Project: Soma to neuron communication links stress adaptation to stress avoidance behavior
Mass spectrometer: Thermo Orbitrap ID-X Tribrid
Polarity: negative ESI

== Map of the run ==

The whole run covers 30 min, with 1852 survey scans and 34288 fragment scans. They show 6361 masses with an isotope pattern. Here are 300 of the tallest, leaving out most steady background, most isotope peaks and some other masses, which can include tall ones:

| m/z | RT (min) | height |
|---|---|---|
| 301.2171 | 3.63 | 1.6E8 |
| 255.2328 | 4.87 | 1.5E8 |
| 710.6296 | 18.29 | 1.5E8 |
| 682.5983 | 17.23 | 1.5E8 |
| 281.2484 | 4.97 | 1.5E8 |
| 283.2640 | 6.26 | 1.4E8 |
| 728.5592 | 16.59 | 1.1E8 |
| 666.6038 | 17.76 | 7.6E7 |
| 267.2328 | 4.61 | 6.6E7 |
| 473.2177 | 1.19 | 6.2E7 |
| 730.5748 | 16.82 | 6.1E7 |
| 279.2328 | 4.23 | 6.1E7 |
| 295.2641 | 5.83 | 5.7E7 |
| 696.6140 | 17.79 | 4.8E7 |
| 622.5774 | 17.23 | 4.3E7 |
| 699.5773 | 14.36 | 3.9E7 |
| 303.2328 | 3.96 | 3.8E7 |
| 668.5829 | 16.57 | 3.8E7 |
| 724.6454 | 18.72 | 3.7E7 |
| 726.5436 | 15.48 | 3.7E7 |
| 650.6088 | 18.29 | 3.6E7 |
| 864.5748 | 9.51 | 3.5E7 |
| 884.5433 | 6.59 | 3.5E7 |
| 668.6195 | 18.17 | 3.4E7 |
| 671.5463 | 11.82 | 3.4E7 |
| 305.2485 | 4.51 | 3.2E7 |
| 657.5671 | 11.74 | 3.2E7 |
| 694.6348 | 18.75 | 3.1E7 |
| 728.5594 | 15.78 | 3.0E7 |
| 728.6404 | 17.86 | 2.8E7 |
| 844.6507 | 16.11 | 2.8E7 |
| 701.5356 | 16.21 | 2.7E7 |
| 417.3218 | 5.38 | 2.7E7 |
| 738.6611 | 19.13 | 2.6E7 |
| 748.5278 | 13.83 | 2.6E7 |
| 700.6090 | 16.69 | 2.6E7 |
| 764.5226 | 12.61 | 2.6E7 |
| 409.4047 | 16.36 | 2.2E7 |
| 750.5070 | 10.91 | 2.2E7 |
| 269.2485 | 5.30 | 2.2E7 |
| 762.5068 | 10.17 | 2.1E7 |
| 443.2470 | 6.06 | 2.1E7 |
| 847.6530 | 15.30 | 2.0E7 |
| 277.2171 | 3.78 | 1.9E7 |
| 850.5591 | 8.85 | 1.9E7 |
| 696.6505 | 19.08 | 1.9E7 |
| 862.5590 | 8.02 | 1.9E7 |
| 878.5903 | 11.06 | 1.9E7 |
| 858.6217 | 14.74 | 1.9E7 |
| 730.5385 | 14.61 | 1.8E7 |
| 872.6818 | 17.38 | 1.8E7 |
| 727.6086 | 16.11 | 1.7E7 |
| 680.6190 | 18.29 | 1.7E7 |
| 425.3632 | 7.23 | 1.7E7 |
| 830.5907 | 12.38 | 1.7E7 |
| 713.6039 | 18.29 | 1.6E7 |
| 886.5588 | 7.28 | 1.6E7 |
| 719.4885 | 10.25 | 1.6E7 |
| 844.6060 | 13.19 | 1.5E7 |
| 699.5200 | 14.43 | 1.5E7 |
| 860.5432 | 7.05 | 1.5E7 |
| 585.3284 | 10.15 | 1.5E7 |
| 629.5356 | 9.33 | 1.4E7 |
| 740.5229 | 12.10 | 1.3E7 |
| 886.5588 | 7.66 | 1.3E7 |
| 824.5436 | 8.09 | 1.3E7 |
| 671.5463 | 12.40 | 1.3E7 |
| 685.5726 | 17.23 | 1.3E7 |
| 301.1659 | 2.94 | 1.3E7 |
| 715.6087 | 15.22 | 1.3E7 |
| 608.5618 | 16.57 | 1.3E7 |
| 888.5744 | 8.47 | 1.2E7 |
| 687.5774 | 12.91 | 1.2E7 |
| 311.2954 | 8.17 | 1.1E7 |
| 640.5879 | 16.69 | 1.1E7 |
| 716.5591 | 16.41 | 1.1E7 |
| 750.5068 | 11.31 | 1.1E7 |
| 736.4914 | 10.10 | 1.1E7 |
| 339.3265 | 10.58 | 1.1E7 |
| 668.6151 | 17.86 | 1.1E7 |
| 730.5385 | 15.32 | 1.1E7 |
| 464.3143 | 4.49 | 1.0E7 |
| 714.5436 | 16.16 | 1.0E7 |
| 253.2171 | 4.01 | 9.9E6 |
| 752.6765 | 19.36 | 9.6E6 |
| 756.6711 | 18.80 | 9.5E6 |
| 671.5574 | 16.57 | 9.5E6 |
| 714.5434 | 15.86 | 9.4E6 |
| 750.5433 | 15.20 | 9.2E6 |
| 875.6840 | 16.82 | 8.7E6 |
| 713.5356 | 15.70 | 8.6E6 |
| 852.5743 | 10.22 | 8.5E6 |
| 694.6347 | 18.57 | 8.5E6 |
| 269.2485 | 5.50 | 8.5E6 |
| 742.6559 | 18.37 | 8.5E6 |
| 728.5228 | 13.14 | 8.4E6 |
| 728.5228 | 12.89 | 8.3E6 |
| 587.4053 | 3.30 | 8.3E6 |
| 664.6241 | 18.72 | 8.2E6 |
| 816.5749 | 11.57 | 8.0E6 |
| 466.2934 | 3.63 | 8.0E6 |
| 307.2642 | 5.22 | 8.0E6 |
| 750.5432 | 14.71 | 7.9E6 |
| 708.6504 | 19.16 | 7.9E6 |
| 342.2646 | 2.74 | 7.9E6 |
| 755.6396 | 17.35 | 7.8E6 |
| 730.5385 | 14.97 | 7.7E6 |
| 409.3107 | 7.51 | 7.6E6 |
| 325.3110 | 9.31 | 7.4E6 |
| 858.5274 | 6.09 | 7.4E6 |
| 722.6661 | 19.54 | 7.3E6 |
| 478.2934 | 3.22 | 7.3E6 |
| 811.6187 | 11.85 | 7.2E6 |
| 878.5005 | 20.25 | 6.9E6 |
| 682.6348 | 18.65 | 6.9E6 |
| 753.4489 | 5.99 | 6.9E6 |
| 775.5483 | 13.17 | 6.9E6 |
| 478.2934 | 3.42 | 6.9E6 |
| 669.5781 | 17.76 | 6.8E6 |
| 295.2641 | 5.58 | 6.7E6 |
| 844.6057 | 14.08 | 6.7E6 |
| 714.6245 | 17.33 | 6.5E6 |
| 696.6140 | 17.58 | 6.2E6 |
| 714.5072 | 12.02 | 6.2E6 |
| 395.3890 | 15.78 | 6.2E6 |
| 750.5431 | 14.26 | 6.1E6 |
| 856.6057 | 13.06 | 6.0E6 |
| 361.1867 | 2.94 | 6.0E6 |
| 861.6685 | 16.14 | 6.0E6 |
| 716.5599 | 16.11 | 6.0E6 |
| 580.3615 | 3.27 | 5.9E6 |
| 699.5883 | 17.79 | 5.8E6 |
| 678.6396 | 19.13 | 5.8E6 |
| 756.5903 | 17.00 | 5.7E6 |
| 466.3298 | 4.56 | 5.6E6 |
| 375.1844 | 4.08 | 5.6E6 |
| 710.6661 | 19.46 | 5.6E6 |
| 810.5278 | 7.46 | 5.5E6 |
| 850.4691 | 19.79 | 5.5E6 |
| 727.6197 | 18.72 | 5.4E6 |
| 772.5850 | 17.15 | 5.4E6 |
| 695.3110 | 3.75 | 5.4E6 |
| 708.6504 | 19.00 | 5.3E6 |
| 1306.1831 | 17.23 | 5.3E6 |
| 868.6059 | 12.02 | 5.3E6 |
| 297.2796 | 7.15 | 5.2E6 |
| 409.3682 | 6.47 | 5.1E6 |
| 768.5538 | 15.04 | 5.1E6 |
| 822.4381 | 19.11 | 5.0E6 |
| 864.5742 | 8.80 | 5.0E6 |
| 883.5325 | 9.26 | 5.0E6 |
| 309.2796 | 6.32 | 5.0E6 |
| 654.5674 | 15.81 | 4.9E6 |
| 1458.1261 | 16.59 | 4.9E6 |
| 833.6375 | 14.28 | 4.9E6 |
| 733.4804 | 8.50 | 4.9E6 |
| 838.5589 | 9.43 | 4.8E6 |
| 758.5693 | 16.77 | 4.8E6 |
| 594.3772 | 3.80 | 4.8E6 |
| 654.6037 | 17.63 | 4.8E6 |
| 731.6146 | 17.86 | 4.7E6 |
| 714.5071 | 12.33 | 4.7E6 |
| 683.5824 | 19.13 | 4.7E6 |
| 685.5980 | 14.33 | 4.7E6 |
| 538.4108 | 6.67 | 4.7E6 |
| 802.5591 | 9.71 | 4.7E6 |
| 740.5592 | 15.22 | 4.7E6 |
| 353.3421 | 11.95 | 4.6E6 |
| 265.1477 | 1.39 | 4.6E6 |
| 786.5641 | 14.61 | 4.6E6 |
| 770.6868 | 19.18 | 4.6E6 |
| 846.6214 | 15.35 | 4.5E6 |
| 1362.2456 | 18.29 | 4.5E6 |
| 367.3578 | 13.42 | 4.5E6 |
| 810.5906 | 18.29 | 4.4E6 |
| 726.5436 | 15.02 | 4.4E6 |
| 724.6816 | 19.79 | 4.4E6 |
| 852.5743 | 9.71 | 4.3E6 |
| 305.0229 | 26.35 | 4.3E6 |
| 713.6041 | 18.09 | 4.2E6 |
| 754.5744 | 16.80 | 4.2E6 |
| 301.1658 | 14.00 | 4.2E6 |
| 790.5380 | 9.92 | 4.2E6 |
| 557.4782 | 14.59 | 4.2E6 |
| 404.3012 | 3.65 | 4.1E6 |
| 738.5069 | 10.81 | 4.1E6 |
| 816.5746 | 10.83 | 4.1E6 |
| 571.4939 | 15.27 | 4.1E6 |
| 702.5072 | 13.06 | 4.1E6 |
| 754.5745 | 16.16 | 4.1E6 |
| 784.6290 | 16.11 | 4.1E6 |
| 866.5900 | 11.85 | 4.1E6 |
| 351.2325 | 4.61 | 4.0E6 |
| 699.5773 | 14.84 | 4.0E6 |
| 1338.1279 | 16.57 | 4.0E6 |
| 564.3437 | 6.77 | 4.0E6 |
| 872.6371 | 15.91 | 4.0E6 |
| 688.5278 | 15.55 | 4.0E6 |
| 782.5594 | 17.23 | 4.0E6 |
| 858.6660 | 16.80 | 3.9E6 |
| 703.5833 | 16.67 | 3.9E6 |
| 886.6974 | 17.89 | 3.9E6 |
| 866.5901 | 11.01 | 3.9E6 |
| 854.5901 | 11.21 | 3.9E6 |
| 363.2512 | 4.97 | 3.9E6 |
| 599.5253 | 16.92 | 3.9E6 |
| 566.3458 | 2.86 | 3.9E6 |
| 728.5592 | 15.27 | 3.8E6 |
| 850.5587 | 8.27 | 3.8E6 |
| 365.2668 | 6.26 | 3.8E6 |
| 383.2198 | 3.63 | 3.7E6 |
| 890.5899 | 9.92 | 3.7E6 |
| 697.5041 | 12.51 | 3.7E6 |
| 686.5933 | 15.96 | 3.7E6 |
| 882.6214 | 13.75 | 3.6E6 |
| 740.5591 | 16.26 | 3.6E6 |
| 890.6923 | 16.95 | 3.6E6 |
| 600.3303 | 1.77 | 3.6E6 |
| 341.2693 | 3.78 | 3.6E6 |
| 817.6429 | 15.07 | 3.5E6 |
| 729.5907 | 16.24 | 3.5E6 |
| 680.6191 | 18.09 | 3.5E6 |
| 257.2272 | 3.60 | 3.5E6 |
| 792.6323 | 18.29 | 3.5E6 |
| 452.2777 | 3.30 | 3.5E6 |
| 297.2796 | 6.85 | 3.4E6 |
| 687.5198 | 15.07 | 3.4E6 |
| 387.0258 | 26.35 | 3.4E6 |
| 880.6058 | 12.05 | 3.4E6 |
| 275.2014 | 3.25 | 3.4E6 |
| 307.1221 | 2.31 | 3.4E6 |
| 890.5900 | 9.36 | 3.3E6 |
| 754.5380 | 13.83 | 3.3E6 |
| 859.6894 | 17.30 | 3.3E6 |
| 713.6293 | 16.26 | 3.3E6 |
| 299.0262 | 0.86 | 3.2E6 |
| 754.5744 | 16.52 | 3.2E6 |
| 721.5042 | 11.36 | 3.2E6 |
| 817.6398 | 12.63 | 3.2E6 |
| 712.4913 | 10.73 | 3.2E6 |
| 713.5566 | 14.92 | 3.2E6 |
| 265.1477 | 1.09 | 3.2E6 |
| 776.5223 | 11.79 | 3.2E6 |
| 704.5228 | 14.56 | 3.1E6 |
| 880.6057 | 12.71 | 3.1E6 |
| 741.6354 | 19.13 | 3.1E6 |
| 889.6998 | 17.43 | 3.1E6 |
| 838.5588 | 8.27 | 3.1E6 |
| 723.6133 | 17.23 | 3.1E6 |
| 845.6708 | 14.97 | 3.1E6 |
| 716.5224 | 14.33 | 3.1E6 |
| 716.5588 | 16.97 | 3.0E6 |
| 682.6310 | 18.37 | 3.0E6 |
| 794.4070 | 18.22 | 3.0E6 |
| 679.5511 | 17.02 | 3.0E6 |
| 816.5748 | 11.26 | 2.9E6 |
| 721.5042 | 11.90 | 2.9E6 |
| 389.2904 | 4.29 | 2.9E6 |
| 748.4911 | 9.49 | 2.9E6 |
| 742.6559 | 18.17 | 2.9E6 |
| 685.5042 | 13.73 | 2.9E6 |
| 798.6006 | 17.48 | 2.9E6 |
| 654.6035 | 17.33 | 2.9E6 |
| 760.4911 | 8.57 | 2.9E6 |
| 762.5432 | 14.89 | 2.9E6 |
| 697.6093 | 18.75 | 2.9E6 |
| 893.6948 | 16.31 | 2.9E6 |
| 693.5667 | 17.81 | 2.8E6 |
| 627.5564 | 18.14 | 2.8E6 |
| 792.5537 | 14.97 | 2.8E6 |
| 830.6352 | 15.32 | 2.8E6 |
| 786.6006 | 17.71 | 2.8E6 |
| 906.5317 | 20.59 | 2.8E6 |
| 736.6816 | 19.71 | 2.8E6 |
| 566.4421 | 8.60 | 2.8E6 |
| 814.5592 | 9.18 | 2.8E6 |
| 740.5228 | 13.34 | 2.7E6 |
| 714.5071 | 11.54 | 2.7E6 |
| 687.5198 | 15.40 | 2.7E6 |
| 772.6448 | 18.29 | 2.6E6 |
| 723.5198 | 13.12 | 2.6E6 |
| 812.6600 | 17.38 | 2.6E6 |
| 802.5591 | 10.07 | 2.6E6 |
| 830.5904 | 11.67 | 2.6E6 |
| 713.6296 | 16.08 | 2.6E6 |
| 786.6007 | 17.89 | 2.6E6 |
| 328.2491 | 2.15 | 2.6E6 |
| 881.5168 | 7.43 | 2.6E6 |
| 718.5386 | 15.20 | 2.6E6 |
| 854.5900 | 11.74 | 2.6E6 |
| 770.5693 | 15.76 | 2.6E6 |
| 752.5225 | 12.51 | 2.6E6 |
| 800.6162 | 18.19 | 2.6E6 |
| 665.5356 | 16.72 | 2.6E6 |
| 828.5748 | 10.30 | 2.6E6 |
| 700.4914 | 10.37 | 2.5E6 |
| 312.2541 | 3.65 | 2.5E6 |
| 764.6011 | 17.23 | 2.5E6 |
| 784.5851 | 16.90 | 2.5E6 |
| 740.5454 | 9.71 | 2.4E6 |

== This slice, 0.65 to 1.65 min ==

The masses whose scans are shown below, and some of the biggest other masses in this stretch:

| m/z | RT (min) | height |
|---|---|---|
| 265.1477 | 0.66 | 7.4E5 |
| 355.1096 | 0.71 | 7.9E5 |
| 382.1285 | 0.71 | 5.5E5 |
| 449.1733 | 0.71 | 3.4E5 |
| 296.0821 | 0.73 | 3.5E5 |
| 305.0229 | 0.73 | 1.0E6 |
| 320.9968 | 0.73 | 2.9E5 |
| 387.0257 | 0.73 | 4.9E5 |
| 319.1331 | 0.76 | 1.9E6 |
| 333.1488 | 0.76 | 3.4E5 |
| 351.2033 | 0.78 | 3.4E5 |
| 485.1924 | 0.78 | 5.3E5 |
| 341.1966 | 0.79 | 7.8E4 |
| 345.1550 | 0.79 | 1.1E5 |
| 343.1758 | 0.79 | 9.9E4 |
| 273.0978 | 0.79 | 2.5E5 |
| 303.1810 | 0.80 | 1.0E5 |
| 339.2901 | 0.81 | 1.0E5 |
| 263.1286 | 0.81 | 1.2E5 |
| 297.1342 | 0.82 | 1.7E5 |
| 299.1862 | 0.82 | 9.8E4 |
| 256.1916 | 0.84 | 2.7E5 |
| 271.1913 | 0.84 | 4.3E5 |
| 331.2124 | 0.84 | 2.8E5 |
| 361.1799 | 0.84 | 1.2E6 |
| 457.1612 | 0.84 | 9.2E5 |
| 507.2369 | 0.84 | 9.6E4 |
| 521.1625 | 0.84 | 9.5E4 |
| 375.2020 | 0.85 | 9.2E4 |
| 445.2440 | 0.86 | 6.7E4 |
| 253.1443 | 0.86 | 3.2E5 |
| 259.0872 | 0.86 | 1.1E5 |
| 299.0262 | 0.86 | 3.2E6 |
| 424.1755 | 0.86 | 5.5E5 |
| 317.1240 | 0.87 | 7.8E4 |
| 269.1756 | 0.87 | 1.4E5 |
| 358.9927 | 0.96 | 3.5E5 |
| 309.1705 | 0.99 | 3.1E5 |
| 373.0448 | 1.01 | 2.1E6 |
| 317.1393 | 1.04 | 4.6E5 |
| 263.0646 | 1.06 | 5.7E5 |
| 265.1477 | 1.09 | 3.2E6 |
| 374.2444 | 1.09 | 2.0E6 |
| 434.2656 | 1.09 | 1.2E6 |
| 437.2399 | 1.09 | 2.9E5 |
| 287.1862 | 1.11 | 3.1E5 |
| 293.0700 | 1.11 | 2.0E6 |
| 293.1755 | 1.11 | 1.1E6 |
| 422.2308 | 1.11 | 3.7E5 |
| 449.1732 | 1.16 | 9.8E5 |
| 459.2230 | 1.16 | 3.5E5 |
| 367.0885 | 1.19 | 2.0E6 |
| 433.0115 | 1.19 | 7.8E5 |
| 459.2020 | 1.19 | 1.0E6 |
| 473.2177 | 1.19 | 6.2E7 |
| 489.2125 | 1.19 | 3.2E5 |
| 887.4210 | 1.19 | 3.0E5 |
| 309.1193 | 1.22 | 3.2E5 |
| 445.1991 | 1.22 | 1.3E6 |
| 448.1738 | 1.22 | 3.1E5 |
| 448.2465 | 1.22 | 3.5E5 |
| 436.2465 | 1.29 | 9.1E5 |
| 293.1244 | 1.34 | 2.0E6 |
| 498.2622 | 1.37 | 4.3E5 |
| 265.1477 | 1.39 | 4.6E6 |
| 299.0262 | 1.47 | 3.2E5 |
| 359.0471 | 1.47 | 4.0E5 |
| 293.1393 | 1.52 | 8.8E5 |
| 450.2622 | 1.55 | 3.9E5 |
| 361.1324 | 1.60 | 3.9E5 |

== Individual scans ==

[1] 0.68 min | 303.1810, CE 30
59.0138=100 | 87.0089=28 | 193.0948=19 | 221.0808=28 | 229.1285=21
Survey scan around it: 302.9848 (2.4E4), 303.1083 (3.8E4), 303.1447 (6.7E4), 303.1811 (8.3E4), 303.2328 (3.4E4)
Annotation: Fragment formulas: 87.0089 C3H3O3-, 59.0138 C2H3O2-. The ion is C15H27O6-.

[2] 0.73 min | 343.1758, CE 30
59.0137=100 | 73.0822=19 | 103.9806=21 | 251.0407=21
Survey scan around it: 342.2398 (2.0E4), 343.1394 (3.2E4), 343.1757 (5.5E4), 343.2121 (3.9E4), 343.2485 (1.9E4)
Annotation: The ion is C17H27O7-.

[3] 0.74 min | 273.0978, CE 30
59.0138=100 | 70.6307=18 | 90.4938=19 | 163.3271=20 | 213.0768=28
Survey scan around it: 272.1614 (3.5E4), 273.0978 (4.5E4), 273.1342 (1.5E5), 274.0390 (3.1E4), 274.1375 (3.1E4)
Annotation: Assigned product ions: 213.0768 C10H13O5-, 59.0138 C2H3O2-. The ion is C12H17O7-. The spectrum may be mixed.

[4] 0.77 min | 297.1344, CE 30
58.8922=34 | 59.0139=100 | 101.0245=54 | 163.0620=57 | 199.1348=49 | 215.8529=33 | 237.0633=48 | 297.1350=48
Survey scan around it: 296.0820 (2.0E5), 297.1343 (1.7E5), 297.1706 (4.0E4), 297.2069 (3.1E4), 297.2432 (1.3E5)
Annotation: The ion is C15H21O6-. A better scan would help confirm this. The spectrum may be mixed.

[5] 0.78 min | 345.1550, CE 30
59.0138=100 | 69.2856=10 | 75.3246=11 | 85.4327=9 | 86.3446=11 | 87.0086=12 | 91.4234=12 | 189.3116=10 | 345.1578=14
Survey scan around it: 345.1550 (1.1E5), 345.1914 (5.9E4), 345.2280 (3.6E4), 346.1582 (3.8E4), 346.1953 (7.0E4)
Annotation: The ion is C16H25O8-. A better scan would help confirm this.

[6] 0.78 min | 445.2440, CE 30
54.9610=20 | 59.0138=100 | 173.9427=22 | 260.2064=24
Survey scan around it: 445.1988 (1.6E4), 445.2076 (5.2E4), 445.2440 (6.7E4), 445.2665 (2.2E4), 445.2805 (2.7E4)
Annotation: The ion is C22H37O9-. This ion alone may not settle the call.

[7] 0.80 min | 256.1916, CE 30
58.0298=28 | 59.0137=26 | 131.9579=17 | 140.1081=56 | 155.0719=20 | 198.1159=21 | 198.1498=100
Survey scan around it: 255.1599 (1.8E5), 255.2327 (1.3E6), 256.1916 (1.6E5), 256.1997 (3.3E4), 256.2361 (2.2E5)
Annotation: Fragment formulas: 198.1498 C11H20NO2-, 140.1081 C8H14NO-, 59.0137 C2H3O2-, 58.0298 C2H4NO-. The ion is C14H26NO3-.

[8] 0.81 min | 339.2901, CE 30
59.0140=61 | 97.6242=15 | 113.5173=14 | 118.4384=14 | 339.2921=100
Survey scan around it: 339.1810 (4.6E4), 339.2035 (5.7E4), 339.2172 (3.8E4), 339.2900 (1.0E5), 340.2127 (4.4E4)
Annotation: Best ion formula, uncertain: C21H39O3-. A better scan would help confirm this. The spectrum may be mixed.

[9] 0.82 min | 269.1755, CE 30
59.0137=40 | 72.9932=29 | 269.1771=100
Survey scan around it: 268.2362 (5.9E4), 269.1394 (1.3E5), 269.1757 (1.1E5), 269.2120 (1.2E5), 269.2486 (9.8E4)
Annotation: Assigned ions: 72.9932 C2HO3-, 59.0137 C2H3O2-. The ion is C15H25O4-.

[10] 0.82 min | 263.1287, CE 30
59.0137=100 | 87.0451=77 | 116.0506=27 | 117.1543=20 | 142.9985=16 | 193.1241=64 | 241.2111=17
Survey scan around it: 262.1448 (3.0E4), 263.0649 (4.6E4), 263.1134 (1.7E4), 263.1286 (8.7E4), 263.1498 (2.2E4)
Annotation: Assigned ions: 193.1241 C12H17O2-, 87.0451 C4H7O2-, 59.0137 C2H3O2-. The ion is C15H19O4-.

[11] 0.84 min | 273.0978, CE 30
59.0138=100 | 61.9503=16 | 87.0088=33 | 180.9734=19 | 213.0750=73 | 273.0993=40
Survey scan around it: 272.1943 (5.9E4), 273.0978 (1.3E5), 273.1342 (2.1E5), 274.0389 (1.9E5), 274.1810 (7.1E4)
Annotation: Assigned product ions: 87.0088 C3H3O3-, 59.0138 C2H3O2-. Best ion formula, uncertain: C12H17O7-. The spectrum may be mixed.

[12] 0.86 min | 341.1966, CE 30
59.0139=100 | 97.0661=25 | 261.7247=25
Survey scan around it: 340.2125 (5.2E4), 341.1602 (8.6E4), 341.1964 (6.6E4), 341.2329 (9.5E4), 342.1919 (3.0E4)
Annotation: Peaks explained: 97.0661 C6H9O-, 59.0139 C2H3O2-. The ion is C18H29O6-.

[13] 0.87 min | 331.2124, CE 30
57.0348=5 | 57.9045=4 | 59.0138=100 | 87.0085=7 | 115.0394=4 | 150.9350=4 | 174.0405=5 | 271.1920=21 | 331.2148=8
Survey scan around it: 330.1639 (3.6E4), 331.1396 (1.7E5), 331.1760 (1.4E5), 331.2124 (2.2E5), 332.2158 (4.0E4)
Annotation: The ion is C17H31O6-.

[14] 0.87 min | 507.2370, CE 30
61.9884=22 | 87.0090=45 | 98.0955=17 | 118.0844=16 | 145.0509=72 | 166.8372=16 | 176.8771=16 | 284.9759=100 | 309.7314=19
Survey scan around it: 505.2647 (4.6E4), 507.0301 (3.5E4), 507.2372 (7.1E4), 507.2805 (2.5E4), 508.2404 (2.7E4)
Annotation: Unassigned.

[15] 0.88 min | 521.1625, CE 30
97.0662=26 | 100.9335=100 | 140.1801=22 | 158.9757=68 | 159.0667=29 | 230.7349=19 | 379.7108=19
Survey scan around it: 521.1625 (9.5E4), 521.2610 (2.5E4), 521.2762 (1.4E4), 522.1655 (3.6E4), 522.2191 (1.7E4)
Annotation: No annotation.

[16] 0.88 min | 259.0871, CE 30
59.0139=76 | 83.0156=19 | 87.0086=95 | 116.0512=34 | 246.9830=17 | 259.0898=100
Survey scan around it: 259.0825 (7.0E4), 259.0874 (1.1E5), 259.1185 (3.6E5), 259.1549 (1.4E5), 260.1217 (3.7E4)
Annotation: Unknown. The spectrum may be mixed.

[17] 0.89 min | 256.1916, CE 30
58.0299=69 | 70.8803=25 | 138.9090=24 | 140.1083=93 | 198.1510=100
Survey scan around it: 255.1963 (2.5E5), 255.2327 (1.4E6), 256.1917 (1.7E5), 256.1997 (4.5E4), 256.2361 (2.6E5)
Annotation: The ion is C14H26NO3-. A better scan would help confirm this. The spectrum may be mixed.

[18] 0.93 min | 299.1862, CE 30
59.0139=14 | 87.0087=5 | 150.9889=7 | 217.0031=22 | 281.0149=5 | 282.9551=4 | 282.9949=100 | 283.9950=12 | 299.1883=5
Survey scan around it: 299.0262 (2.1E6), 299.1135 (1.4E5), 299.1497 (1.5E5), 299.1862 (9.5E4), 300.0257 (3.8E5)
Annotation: Best ion formula, uncertain: C16H27O5-. This ion alone may not settle the call. The spectrum may be mixed.

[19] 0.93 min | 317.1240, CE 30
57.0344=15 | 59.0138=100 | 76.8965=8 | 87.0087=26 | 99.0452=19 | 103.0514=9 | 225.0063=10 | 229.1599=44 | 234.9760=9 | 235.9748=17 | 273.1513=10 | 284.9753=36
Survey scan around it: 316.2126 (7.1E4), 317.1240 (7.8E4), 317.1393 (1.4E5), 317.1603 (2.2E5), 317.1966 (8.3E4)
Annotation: Best ion formula, uncertain: C14H21O8-. A better scan would help confirm this. The spectrum may be mixed.

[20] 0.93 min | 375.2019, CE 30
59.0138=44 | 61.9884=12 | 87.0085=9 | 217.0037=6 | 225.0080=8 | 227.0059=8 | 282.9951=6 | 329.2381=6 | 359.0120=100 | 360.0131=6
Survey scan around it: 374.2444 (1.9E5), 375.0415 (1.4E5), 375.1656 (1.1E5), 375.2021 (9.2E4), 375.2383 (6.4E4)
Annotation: The ion is C18H31O8-. A better scan would help confirm this. Much of the strong signal is not assigned to this ion. The spectrum may be mixed.

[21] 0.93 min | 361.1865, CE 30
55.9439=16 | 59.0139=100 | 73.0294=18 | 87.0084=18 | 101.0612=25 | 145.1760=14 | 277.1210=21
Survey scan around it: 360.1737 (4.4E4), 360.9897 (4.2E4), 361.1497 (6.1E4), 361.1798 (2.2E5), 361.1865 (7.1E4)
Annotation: The ion is C17H29O8-. A better scan would help confirm this. The spectrum may be mixed.

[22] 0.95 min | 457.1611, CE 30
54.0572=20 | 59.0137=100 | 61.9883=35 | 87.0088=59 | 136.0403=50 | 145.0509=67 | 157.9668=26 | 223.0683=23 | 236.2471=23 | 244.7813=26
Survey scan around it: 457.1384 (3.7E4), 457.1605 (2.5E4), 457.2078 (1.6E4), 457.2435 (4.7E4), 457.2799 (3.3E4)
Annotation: No annotation. The spectrum may be mixed.

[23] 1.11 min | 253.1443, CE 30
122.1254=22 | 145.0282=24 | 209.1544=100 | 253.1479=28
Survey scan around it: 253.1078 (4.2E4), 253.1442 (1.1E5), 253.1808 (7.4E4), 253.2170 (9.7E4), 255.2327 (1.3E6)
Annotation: Mass differences fit CO2 to 209.1544. Likely formula C14H22O4 ([M-H]-, ion C14H21O4-). The spectrum may be mixed.
Possible structures for C14H22O4 [M-H]- (probability): C=C1C(=O)OC(CCCCCCCC)C1C(=O)O 26%; 4-methyl-2-octyl-5-oxo-2H-furan-3-carboxylic acid, CCCCCCCCC1OC(=O)C(C)=C1C(=O)O 3%; none of these 71%

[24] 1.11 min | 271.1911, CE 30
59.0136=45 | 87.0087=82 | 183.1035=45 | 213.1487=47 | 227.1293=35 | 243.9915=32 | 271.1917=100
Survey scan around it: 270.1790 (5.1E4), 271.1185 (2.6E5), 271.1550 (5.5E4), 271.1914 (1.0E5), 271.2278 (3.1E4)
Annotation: The ion is C15H27O4-.

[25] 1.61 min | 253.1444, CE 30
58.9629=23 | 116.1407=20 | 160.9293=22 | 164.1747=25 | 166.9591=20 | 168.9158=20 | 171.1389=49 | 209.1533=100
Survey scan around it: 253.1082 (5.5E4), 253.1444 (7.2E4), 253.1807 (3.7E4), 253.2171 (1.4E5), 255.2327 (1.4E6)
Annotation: Best ion formula, uncertain: C14H21O4-. The spectrum may be mixed.

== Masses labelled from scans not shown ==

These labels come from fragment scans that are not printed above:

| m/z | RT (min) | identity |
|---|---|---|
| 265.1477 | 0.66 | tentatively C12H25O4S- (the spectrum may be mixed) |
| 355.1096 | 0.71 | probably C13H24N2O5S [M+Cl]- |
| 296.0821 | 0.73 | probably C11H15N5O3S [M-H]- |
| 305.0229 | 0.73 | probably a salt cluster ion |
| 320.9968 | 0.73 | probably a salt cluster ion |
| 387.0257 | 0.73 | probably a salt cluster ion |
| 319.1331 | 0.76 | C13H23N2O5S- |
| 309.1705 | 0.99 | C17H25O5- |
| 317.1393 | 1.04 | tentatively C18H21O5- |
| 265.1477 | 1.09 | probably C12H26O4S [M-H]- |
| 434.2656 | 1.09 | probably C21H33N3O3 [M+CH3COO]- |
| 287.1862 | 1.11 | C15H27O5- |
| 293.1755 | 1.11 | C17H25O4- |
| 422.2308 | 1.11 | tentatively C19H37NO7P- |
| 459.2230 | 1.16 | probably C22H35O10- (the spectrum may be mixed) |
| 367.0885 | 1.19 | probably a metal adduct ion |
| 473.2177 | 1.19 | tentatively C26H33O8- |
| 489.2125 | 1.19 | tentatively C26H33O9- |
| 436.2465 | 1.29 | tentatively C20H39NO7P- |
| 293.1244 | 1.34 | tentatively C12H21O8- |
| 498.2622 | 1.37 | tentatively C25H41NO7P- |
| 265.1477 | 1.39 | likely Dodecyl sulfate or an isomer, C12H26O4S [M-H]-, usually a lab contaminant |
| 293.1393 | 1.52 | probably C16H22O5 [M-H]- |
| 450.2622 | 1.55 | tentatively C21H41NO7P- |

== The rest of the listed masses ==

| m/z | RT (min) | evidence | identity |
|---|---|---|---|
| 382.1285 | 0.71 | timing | probably [M+NO3]- of the molecule that gives 355.1096 (C13H24N2O5S) |
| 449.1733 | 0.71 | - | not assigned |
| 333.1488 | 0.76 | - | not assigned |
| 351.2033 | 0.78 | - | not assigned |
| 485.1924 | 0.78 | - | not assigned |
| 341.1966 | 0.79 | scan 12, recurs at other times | C18H29O6- (perhaps background, or a peak's tail) |
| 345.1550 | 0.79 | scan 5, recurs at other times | probably C16H25O8- (perhaps background, or a peak's tail) |
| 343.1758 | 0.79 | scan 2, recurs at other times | C17H27O7- (perhaps background, or a peak's tail) |
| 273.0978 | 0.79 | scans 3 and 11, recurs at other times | C12H17O7- (the spectrum may be mixed) (perhaps background, or a peak's tail) |
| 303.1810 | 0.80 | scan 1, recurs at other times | C15H27O6- (perhaps background, or a peak's tail) |
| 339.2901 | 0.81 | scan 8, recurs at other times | tentatively C21H39O3- (the spectrum may be mixed) (perhaps background, or a peak's tail) |
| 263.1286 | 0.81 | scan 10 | C15H19O4- |
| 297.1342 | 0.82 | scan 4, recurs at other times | probably C15H21O6- (the spectrum may be mixed) (perhaps background, or a peak's tail) |
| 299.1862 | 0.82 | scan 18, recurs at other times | tentatively C16H27O5- (the spectrum may be mixed) (perhaps background, or a peak's tail) |
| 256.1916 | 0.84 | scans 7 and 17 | C14H26NO3- |
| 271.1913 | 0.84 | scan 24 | C15H27O4- |
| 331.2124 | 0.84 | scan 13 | C17H31O6- |
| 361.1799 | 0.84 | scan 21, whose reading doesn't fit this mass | not assigned |
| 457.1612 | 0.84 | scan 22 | not assigned |
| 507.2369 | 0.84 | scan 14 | not assigned |
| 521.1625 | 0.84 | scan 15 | not assigned |
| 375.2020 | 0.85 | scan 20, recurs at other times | probably C18H31O8- (the spectrum may be mixed) (perhaps background, or a peak's tail) |
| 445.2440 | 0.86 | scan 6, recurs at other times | probably C22H37O9- (perhaps background, or a peak's tail) |
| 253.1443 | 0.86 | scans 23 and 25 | probably C14H22O4 [M-H]- (the spectrum may be mixed) |
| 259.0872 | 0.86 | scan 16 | not assigned |
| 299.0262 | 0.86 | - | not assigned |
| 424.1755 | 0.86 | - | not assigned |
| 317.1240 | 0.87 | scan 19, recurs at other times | tentatively C14H21O8- (the spectrum may be mixed) (perhaps background, or a peak's tail) |
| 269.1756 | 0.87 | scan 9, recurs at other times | C15H25O4- (perhaps background, or a peak's tail) |
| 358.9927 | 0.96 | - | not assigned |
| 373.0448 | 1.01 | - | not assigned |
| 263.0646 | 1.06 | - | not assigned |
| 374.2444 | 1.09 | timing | probably [M-H]- of the molecule that gives 434.2656 (C21H33N3O3) |
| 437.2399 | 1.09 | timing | probably [M+NO3]- of the molecule that gives 434.2656 (C21H33N3O3) |
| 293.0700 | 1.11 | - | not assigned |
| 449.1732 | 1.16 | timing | probably [M+Cl]- of the molecule that gives 473.2177 (tentatively C24H30O6) |
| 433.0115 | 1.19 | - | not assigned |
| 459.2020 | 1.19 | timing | probably [M+HCOO]- of the molecule that gives 473.2177 (tentatively C24H30O6) |
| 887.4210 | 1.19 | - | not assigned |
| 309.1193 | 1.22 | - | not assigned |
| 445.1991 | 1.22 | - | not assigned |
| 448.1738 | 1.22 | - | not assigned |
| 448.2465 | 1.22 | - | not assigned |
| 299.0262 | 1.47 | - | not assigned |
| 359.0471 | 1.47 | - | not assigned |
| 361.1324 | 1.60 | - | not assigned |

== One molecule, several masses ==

- At 0.71 min, 2 masses probably come from one molecule, C13H24N2O5S: 355.1096 [M+Cl]- and 382.1285 [M+NO3]-.
- At 1.09 min, 3 masses probably come from one molecule, C21H33N3O3: 434.2656 [M+CH3COO]-, 374.2444 [M-H]- and 437.2399 [M+NO3]-.
- At 1.19 min, 3 masses probably come from one molecule, C24H30O6: 473.2177 [M+CH3COO]-, 459.2020 [M+HCOO]- and 449.1732 [M+Cl]-.